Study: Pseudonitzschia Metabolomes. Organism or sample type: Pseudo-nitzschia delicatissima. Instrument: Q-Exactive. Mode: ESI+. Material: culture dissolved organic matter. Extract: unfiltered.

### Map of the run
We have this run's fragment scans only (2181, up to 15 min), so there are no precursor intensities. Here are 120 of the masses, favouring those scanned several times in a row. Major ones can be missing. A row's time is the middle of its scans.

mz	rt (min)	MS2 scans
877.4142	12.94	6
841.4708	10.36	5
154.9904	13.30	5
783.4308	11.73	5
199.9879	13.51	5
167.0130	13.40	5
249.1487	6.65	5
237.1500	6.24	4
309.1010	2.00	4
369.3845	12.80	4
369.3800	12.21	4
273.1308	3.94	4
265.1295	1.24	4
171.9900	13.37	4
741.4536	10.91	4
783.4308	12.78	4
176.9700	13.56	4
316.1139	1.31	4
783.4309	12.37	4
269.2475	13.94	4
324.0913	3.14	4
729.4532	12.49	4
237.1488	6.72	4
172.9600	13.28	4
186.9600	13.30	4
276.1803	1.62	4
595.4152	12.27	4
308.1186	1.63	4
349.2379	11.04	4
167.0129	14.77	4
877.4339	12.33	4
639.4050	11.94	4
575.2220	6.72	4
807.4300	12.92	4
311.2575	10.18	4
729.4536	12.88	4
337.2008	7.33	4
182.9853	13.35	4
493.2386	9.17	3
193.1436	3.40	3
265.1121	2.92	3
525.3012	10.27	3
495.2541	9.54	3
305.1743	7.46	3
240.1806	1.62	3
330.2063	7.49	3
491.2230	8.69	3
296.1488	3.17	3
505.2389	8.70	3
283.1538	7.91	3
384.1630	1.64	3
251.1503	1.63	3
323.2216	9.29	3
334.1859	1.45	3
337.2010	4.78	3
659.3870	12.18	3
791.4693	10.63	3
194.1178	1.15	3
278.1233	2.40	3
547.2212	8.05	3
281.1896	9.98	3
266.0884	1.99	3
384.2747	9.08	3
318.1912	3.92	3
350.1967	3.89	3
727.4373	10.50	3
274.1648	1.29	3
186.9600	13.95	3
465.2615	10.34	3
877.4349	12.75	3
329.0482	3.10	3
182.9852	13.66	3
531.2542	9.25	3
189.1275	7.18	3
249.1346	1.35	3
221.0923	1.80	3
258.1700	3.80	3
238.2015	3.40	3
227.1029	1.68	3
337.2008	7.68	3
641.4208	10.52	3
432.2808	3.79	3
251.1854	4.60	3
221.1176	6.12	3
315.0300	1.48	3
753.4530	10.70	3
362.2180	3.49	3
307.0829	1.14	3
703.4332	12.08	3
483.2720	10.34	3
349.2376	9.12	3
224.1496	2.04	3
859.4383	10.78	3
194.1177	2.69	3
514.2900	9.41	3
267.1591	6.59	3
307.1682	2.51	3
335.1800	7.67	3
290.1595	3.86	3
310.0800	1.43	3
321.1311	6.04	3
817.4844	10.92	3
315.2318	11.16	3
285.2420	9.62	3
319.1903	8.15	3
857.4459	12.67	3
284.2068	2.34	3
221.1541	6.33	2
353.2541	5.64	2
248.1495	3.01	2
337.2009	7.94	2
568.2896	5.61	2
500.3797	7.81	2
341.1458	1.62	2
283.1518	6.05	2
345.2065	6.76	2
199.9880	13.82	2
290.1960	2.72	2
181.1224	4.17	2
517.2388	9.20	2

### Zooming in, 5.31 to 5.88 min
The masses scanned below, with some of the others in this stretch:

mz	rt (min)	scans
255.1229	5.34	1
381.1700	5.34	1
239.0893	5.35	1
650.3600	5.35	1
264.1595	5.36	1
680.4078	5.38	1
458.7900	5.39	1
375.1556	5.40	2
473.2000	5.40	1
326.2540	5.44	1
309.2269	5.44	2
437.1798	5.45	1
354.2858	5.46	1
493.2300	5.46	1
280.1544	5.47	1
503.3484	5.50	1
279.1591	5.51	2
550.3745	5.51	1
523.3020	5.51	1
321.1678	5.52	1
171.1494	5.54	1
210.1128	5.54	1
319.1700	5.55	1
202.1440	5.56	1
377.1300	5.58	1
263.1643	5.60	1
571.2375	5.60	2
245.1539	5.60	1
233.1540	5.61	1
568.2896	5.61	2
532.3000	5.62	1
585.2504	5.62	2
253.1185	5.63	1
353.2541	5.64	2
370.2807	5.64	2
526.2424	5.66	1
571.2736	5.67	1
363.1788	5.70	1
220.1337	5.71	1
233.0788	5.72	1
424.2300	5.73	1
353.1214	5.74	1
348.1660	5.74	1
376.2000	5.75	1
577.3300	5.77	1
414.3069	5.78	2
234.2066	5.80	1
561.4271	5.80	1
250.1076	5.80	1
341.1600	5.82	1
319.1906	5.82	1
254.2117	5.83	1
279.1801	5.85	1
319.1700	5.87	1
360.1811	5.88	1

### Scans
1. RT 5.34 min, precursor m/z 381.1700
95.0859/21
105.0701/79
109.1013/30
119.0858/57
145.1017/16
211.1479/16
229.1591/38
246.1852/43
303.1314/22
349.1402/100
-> Low-mass fragments fit 145.1017 C11H13+, 119.0858 C9H11+, 109.1013 C8H13+, 105.0701 C8H9+, 95.0859 C7H11+. No formula scored well. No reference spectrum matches.

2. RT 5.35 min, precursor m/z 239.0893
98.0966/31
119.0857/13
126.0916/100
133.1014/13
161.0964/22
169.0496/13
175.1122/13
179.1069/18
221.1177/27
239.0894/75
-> The ion is C10H16NaO5+. Another ion of the same compound would help confirm this. Some main peaks are unassigned, so the spectrum may be mixed.

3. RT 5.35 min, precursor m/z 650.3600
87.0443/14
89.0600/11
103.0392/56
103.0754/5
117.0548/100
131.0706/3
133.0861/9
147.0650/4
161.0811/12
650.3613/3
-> [M+NH4]+ of C27H52O16, probably COC(=O)COCCOCCOCCOCCOCCOCCOCCOCCOCCOCCOCCOCC(=O)O. Confidence 0.71. Class: Carboxylic acids and derivatives.
Fragment ions:
  87.0443 C4H7O2+
  89.0600 C4H9O2+
  103.0392 C4H7O3+
  103.0754 C5H11O2+
  117.0548 C5H9O3+ (piece *CCOCC(=O)OC)
  133.0861 C6H13O3+
  147.0650 C6H11O4+
  161.0811 C7H13O4+ (piece *CCOCCOCC(=O)OC)
  650.3613 C27H56NO16+ precursor
Structure candidates for C27H52O16 [M+NH4]+, most likely first:
  COC(=O)COCCOCCOCCOCCOCCOCCOCCOCCOCCOCCOCCOCC(=O)O: 71%
  something else: 29%

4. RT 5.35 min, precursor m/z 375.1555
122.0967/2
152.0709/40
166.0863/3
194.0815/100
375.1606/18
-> Ion C19H23N2O6+, likely [M+H]+ of C19H22N2O6; structure open. Confidence 0.81.
Fragment ions:
  152.0709 C8H10NO2+
  194.0815 C10H12NO3+
Structure candidates for C19H22N2O6 [M+H]+, most likely first:
  Cc1c(C=O)[nH]c(Cc2[nH]c(C=O)c(C)c2CCC(=O)O)c1CCC(=O)O: 46%
  Cc1c(Cc2[nH]c(C=O)c(CCC(=O)O)c2C)[nH]c(C=O)c1CCC(=O)O (in silico): 3%
  something else: 51%

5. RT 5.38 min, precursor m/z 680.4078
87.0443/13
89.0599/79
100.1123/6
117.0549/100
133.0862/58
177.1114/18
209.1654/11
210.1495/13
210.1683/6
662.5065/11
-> Tentatively COC(=O)COCCOCCOCCOCCOCCOCCOCCOCCOCCOCCOCCOCCOCCO (C29H58O16, [M+NH4]+). Confidence 0.67. Class: Carboxylic acids and derivatives.
Fragment ions:
  87.0443 C4H7O2+
  89.0599 C4H9O2+
  117.0549 C5H9O3+
  133.0862 C6H13O3+
  177.1114 C8H17O4+
  210.1495 C12H20NO2+
Structure candidates for C29H58O16 [M+NH4]+, most likely first:
  COC(=O)COCCOCCOCCOCCOCCOCCOCCOCCOCCOCCOCCOCCOCCO: 67%
  O=C(O)CCOCCOCCOCCOCCOCCOCCOCCOCCOCCOCCOCCOCCOCCO: 3%
  something else: 30%

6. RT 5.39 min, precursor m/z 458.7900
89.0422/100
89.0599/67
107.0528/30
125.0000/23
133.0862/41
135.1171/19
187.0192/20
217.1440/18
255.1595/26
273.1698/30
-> Low-mass fragments fit 135.1171 C10H15+, 133.0862 C6H13O3+, 89.0599 C4H9O2+. No formula scored well. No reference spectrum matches.

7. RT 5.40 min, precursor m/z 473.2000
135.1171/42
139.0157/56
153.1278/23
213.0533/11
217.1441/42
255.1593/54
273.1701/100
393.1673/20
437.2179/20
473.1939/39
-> Low-mass fragments fit 153.1278 C10H17O+, 135.1171 C10H15+. Tentative formulas, best first: C20H34NaO11+, score 0.24. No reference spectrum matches.

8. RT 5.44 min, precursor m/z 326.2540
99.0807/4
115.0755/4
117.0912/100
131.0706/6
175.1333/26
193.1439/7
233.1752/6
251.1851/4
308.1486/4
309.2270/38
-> [M+NH4]+ of C15H32O6; a weak lead is PPG (5), CC(O)COC(C)COC(C)COC(C)COC(C)CO or something close to it. Confidence 0.57. Class: Organooxygen compounds.
Fragment ions:
  99.0807 C6H11O+
  115.0755 C6H11O2+
  117.0912 C6H13O2+
  131.0706 C6H11O3+
  175.1333 C9H19O3+
  193.1439 C9H21O4+
  233.1752 C12H25O4+
  309.2270 C15H33O6+ loss of NH3
Structure candidates for C15H32O6 [M+NH4]+, most likely first:
  PPG (5), CC(O)COC(C)COC(C)COC(C)COC(C)CO: 33%
  OCCCOCCCOCCCOCCCOCCCO: 22%
  CC(O)COCC(C)OCC(C)OCC(C)OCC(C)O (in silico): 6%
  CC(O)COC(C)COCC(C)OCC(C)OCC(C)O: 4%
  CC(O)COCC(C)OC(C)COCC(C)OC(C)CO: 3%
  something else: 32%

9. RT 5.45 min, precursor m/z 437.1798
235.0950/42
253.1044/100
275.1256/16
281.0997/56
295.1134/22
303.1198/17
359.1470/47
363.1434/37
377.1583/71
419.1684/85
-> Mass differences fit H2O to 419.1684, C2H4O2 to 377.1583. Tentative formulas, best first: C20H30NaO9+, score 0.28; C21H26N4NaO5+, score 0.16. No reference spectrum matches.

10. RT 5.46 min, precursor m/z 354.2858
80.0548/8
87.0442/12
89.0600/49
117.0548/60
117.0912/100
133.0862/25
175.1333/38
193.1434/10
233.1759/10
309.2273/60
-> Tentative composition C17H40NO6+. Confidence 0.59.
Fragment ions:
  87.0442 C4H7O2+
  89.0600 C4H9O2+
  117.0548 C5H9O3+
  117.0912 C6H13O2+
  133.0862 C6H13O3+
  175.1333 C9H19O3+
  193.1434 C9H21O4+
  309.2273 C15H33O6+ loss of C2H7N

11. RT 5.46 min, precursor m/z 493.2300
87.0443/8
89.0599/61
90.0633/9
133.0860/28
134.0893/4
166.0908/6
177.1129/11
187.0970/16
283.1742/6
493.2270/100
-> Low-mass fragments fit 133.0860 C6H13O3+, 89.0599 C4H9O2+, 87.0443 C4H7O2+. No formula scored well. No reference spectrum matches.

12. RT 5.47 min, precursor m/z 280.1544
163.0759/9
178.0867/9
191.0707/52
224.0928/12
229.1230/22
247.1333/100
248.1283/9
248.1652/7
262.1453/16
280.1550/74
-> Tentative composition C15H22NO4+.

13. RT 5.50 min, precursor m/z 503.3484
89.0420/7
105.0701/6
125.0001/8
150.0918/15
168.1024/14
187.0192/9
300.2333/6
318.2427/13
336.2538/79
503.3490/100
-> The ion is C29H47N2O5+. Confidence 0.97.
Fragment ions:
  105.0701 C8H9+
  150.0918 C9H12NO+
  168.1024 C9H14NO2+
  300.2333 C20H30NO+
  318.2427 C20H32NO2+
  336.2538 C20H34NO3+
  503.3490 C29H47N2O5+ precursor

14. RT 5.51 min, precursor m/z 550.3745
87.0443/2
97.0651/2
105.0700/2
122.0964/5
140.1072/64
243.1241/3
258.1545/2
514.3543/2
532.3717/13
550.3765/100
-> Ion C31H52NO7+, likely [M+H]+ of C31H51NO7; structure open. Confidence 0.78.
Fragment ions:
  122.0964 C8H12N+
  140.1072 C8H14NO+
  550.3765 C31H52NO7+ precursor

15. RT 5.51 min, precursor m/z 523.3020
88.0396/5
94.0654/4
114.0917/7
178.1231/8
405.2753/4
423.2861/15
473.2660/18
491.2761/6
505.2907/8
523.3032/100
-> Tentative composition C27H43N2O8+. Confidence 0.82.
Fragment ions:
  88.0396 C3H6NO2+
  94.0654 C6H8N+
  114.0917 C6H12NO+
  178.1231 C11H16NO+
  405.2753 C23H37N2O4+
  423.2861 C23H39N2O5+
  473.2660 C26H37N2O6+
  491.2761 C26H39N2O7+ loss of CH4O
  505.2907 C27H41N2O7+ loss of H2O
  523.3032 C27H43N2O8+ precursor

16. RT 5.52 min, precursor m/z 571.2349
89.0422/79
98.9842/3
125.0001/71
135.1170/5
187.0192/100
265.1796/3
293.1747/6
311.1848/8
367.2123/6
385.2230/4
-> Low-mass fragments fit 135.1170 C10H15+. Tentative formulas, best first: C26H40ClN4O6S+, score 0.10. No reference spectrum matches.

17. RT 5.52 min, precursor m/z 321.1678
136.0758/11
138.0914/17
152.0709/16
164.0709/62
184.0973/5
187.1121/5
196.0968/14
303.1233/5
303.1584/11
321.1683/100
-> Tentative composition C16H26NaO5+. Another ion of the same compound would help confirm this.

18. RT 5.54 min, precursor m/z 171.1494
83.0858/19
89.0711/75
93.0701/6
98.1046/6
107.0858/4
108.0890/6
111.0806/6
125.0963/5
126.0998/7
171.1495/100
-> Ion C9H19N2O+, likely [M+H]+ of C9H18N2O; structure open. Confidence 0.87.
Fragment ions:
  83.0858 C6H11+ loss of C3H8N2O
  89.0711 C3H9N2O+ loss of C6H10
  93.0701 C7H9+
  107.0858 C8H11+
  111.0806 C7H11O+ loss of C2H8N2
  125.0963 C8H13O+ loss of CH6N2
  171.1495 C9H19N2O+ precursor
Structure candidates for C9H18N2O [M+H]+, most likely first:
  3-Cyclohexyl-1,1-dimethylurea, CN(C)C(=O)NC1CCCCC1: 24%
  1-Cyclohexyl-3-ethylurea, CCNC(=O)NC1CCCCC1: 5%
  something else: 71%

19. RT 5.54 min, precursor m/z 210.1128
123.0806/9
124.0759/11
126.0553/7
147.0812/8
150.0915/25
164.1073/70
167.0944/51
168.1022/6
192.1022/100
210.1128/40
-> The ion is C11H16NO3+. Confidence 1.00.
Fragment ions:
  123.0806 C8H11O+ loss of C3H5NO2
  124.0759 C7H10NO+ loss of C4H6O2
  126.0553 C6H8NO2+ loss of C5H8O
  147.0812 C10H11O+ loss of CH5NO2
  150.0915 C9H12NO+ loss of C2H4O2
  164.1073 C10H14NO+ loss of CH2O2
  167.0944 C9H13NO2+•
  168.1022 C9H14NO2+ loss of C2H2O
  192.1022 C11H14NO2+ loss of H2O
  210.1128 C11H16NO3+ precursor

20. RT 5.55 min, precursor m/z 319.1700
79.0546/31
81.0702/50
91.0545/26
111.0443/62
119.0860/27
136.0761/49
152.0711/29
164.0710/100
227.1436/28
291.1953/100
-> Low-mass fragments fit 119.0860 C9H11+, 111.0443 C6H7O2+, 91.0545 C7H7+, 81.0702 C6H9+, 79.0546 C6H7+. No formula scored well. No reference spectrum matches.

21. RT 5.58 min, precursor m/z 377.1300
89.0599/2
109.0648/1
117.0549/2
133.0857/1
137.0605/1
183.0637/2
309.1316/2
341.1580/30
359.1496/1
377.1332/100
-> Low-mass fragments fit 117.0549 C5H9O3+, 89.0599 C4H9O2+. No formula scored well. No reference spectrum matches.

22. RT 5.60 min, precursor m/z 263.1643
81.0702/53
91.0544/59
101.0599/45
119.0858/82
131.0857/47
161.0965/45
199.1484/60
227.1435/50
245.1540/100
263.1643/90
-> The ion is C16H23O3+. Confidence 1.00.
Fragment ions:
  81.0702 C6H9+
  91.0544 C7H7+
  101.0599 C5H9O2+
  119.0858 C9H11+
  131.0857 C10H11+
  161.0965 C11H13O+
  199.1484 C15H19+ loss of CH2O2 + H2O
  227.1435 C16H19O+ loss of 2 H2O
  245.1540 C16H21O2+ loss of H2O
  263.1643 C16H23O3+ precursor

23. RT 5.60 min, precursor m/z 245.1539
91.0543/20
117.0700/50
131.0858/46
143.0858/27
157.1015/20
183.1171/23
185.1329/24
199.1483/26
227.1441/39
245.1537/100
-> The ion is C16H21O2+. Confidence 1.00.
Fragment ions:
  91.0543 C7H7+
  117.0700 C9H9+
  131.0858 C10H11+
  143.0858 C11H11+
  157.1015 C12H13+ loss of C4H8O2
  183.1171 C14H15+ loss of C2H6O2
  185.1329 C14H17+ loss of C2H4O2
  199.1483 C15H19+ loss of CH2O2
  227.1441 C16H19O+ loss of H2O
  245.1537 C16H21O2+ precursor

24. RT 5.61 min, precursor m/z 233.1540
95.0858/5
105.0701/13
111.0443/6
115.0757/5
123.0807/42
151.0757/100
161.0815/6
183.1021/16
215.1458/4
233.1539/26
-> The ion is C15H21O2+. Confidence 1.00.
Fragment ions:
  95.0858 C7H11+
  105.0701 C8H9+
  111.0443 C6H7O2+
  115.0757 C6H11O2+
  123.0807 C8H11O+
  151.0757 C9H11O2+ loss of C6H10
  233.1539 C15H21O2+ precursor

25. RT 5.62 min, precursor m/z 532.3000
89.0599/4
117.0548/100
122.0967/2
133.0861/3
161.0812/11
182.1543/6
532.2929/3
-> Low-mass fragments fit 161.0812 C7H13O4+, 117.0548 C5H9O3+. No formula scored well. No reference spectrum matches.

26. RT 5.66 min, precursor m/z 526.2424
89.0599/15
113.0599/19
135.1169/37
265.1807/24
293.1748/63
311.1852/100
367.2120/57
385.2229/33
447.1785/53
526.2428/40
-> Mass differences fit C2H8NO4P to 385.2229. Low-mass fragments fit 135.1169 C10H15+, 113.0599 C6H9O2+, 89.0599 C4H9O2+. Tentative formulas, best first: C27H37NNaO8+, score 0.29; C21H40N3O10S+, score 0.15. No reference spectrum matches.

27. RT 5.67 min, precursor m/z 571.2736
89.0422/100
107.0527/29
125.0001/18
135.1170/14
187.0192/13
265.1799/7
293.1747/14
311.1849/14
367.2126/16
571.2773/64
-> Low-mass fragments fit 135.1170 C10H15+. No formula scored well. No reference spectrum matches.

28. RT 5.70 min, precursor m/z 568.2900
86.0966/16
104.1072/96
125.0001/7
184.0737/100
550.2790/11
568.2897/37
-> Mass differences fit H2O to 550.2790. Low-mass fragments fit 104.1072 C5H14NO+, 86.0966 C5H12N+. Tentative formulas, best first: C25H47NO11P+, score 0.39. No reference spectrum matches.

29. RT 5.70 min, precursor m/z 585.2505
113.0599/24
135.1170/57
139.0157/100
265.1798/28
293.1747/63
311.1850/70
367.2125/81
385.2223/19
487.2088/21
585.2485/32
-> Low-mass fragments fit 135.1170 C10H15+, 113.0599 C6H9O2+. No formula scored well. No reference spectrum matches.

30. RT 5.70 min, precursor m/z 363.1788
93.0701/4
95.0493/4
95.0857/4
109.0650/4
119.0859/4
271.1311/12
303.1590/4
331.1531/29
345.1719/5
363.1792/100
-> The ion is C20H27O6+. This scan alone may not settle the call. Confidence 0.92.
Fragment ions:
  93.0701 C7H9+
  95.0493 C6H7O+
  95.0857 C7H11+
  109.0650 C7H9O+
  119.0859 C9H11+
  303.1590 C18H23O4+ loss of C2H4O2
  363.1792 C20H27O6+ precursor

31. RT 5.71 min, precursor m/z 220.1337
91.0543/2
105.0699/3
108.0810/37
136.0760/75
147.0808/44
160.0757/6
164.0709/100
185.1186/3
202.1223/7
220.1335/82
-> The ion is C13H18NO2+. Confidence 0.95.
Fragment ions:
  108.0810 C7H10N+
  136.0760 C8H10NO+ loss of C5H8O
  147.0808 C10H11O+ loss of C3H7NO
  160.0757 C10H10NO+ loss of C3H8O
  164.0709 C9H10NO2+ loss of C4H8
  202.1223 C13H16NO+ loss of H2O
  220.1335 C13H18NO2+ precursor

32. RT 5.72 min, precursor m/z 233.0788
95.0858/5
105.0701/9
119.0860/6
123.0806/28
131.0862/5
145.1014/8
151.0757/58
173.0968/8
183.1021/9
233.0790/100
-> Tentative composition C11H14NaO4+. Confidence 0.50.
Fragment ions:
  95.0858 C7H11+
  105.0701 C8H9+
  119.0860 C9H11+
  123.0806 C8H11O+
  131.0862 C10H11+
  151.0757 C9H11O2+ loss of C2H3NaO2
  233.0790 C11H14NaO4+ precursor

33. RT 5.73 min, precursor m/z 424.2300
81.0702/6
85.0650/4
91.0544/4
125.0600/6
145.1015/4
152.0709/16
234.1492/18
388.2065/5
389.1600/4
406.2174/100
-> Low-mass fragments fit 152.0709 C8H10NO2+, 125.0600 C7H9O2+, 81.0702 C6H9+. No formula scored well. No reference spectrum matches.

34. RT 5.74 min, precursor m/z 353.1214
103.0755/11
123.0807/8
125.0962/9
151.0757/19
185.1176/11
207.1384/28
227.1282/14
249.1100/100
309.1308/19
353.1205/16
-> Tentative composition C15H22NaO8+. Confidence 0.59.
Fragment ions:
  103.0755 C5H11O2+
  123.0807 C8H11O+
  125.0962 C8H13O+
  151.0757 C9H11O2+
  185.1176 C10H17O3+
  207.1384 C13H19O2+
  227.1282 C12H19O4+
  249.1100 C12H18NaO4+
  309.1308 C14H22NaO6+ loss of CO2
  353.1205 C15H22NaO8+ precursor

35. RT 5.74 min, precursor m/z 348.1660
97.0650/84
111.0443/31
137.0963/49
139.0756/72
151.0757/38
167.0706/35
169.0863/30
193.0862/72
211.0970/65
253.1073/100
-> Ion C15H26NO8+, likely [M+NH4]+ of C15H22O8; structure open. Confidence 0.98.
Fragment ions:
  97.0650 C6H9O+
  111.0443 C6H7O2+
  137.0963 C9H13O+
  139.0756 C8H11O2+
  151.0757 C9H11O2+
  167.0706 C9H11O3+
  169.0863 C9H13O3+
  211.0970 C11H15O4+
  253.1073 C13H17O5+

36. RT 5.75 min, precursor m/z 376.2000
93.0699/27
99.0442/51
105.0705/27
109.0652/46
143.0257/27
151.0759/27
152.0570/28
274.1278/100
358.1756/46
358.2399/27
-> Low-mass fragments fit 151.0759 C9H11O2+, 109.0652 C7H9O+, 105.0705 C8H9+, 99.0442 C5H7O2+, 93.0699 C7H9+. No formula scored well. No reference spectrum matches.

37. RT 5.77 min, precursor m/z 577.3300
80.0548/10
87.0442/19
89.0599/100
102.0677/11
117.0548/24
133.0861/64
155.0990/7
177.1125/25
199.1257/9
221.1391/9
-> Low-mass fragments fit 133.0861 C6H13O3+, 117.0548 C5H9O3+, 89.0599 C4H9O2+, 87.0442 C4H7O2+. No formula scored well. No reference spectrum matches.

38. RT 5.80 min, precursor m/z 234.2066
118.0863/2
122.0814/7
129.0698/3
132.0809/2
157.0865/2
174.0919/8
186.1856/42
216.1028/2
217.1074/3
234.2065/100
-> Ion C12H28NO3+, likely [M+H]+ of C12H27NO3; structure open. This scan alone may not settle the call. Confidence 0.74.
Fragment ions:
  118.0863 C5H12NO2+
  122.0814 C4H12NO3+
  186.1856 C11H24NO+ loss of CH4O2
  234.2065 C12H28NO3+ precursor
Structure candidates for C12H27NO3 [M+H]+, most likely first:
  N,N-bis(2-hydroxyethyl)octan-1-amine oxide, CCCCCCCC[N+]([O-])(CCO)CCO: 48%
  CCCCC(CC)C[N+]([O-])(CCO)CCO (in silico): 3%
  something else: 49%

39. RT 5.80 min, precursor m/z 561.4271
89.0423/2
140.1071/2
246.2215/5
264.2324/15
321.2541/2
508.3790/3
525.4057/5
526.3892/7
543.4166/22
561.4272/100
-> The ion is C33H57N2O5+. Confidence 1.00.
Fragment ions:
  140.1071 C8H14NO+
  246.2215 C17H28N+
  264.2324 C17H30NO+
  321.2541 C19H33N2O2+
  508.3790 C33H50NO3+ loss of 2 H2O + NH3
  525.4057 C33H53N2O3+ loss of 2 H2O
  526.3892 C33H52NO4+ loss of H2O + NH3
  543.4166 C33H55N2O4+ loss of H2O
  561.4272 C33H57N2O5+ precursor

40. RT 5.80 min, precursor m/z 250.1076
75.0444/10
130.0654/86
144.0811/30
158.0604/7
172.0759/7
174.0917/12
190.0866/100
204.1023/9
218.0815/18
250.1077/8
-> Ion C13H16NO4+, likely [M+H]+ of C13H15NO4; structure open. Confidence 0.87.
Fragment ions:
  75.0444 C3H7O2+
  130.0654 C9H8N+
  144.0811 C10H10N+
  158.0604 C10H8NO+ loss of C3H8O3
  172.0759 C11H10NO+ loss of C2H6O3
  174.0917 C11H12NO+ loss of C2H4O3
  190.0866 C11H12NO2+ loss of C2H4O2
  204.1023 C12H14NO2+ loss of CH2O2
  218.0815 C12H12NO3+ loss of CH4O
  250.1077 C13H16NO4+ precursor

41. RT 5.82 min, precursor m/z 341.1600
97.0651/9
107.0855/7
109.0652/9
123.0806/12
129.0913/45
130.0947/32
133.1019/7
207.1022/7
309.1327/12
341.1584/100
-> Tentative composition C17H25O7+. Confidence 0.60.
Fragment ions:
  97.0651 C6H9O+
  107.0855 C8H11+
  109.0652 C7H9O+
  123.0806 C8H11O+
  129.0913 C7H13O2+
  133.1019 C10H13+
  207.1022 C12H15O3+
  309.1327 C16H21O6+ loss of CH4O
  341.1584 C17H25O7+ precursor

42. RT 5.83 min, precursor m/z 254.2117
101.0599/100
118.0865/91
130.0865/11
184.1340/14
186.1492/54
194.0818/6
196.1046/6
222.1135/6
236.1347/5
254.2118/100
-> The ion is C15H28NO2+. Confidence 1.00.
Fragment ions:
  101.0599 C5H9O2+
  118.0865 C5H12NO2+
  130.0865 C6H12NO2+
  184.1340 C10H18NO2+ loss of C5H10
  186.1492 C10H20NO2+ loss of C5H8
  254.2118 C15H28NO2+ precursor

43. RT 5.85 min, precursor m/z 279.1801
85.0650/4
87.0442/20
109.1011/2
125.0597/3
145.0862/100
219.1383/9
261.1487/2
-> Ion C13H27O6+, likely [M+H]+ of C13H26O6; structure open. Confidence 0.86.
Fragment ions:
  87.0442 C4H7O2+
  145.0862 C7H13O3+

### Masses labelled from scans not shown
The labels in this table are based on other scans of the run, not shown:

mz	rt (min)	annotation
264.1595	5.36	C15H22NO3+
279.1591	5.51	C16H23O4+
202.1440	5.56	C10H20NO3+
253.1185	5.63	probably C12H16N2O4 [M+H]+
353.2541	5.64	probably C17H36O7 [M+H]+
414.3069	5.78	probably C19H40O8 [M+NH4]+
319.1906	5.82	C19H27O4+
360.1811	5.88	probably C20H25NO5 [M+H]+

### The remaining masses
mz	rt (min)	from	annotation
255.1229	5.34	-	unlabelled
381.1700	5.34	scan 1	unlabelled
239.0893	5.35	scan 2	probably C10H16NaO5+ (the spectrum may be mixed)
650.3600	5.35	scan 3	likely COC(=O)COCCOCCOCCOCCOCCOCCOCCOCCOCCOCCOCCOCC(=O)O, C27H52O16 [M+NH4]+, usually a lab contaminant
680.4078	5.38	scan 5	tentatively COC(=O)COCCOCCOCCOCCOCCOCCOCCOCCOCCOCCOCCOCCOCCO, C29H58O16 [M+NH4]+, usually a lab contaminant
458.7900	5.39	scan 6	unlabelled
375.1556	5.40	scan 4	probably C19H22N2O6 [M+H]+
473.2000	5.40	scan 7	unlabelled
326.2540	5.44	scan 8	tentatively PPG (5) or an isomer, C15H32O6 [M+NH4]+, usually a lab contaminant
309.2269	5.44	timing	probably [M+H]+ of the molecule that gives 326.2540 (tentatively PPG (5) or an isomer), usually a lab contaminant
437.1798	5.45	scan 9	unlabelled
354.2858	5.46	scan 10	tentatively C17H40NO6+
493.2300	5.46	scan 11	unlabelled
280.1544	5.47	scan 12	tentatively C15H22NO4+
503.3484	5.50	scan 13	C29H47N2O5+
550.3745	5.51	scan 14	probably C31H51NO7 [M+H]+
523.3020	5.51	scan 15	tentatively C27H43N2O8+
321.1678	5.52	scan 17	tentatively C16H26NaO5+
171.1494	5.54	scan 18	probably C9H18N2O [M+H]+
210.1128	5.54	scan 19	C11H16NO3+
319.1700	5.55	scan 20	unlabelled
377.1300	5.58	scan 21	unlabelled
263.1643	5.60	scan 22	C16H23O3+
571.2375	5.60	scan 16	unlabelled
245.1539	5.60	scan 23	C16H21O2+
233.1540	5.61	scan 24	C15H21O2+
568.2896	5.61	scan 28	unlabelled
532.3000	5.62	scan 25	unlabelled
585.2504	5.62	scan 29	unlabelled
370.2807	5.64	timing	probably [M+NH4]+ of the molecule that gives 353.2541 (C17H36O7)
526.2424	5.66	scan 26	unlabelled
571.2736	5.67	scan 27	unlabelled
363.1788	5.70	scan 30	probably C20H27O6+
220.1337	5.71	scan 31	C13H18NO2+
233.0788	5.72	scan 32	tentatively C11H14NaO4+
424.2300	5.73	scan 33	unlabelled
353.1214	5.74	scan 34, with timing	probably [M+Na]+ of the molecule that gives 348.1660 (C15H22O8)
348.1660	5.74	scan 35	probably C15H22O8 [M+NH4]+
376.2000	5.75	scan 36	unlabelled
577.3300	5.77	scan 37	unlabelled
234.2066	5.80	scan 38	probably C12H27NO3 [M+H]+
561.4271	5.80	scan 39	C33H57N2O5+
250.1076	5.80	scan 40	probably C13H15NO4 [M+H]+
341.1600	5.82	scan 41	tentatively C17H25O7+
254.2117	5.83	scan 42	C15H28NO2+
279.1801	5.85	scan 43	probably C13H26O6 [M+H]+
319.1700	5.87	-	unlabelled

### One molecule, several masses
- At 5.44 min, 2 masses probably come from one molecule, tentatively PPG (5) or an isomer (C15H32O6), usually a lab contaminant: 326.2540 [M+NH4]+ and 309.2269 [M+H]+.
- At 5.64 min, 2 masses probably come from one molecule, C17H36O7: 353.2541 [M+H]+ and 370.2807 [M+NH4]+.
- At 5.74 min, 2 masses probably come from one molecule, C15H22O8: 348.1660 [M+NH4]+ and 353.1214 [M+Na]+.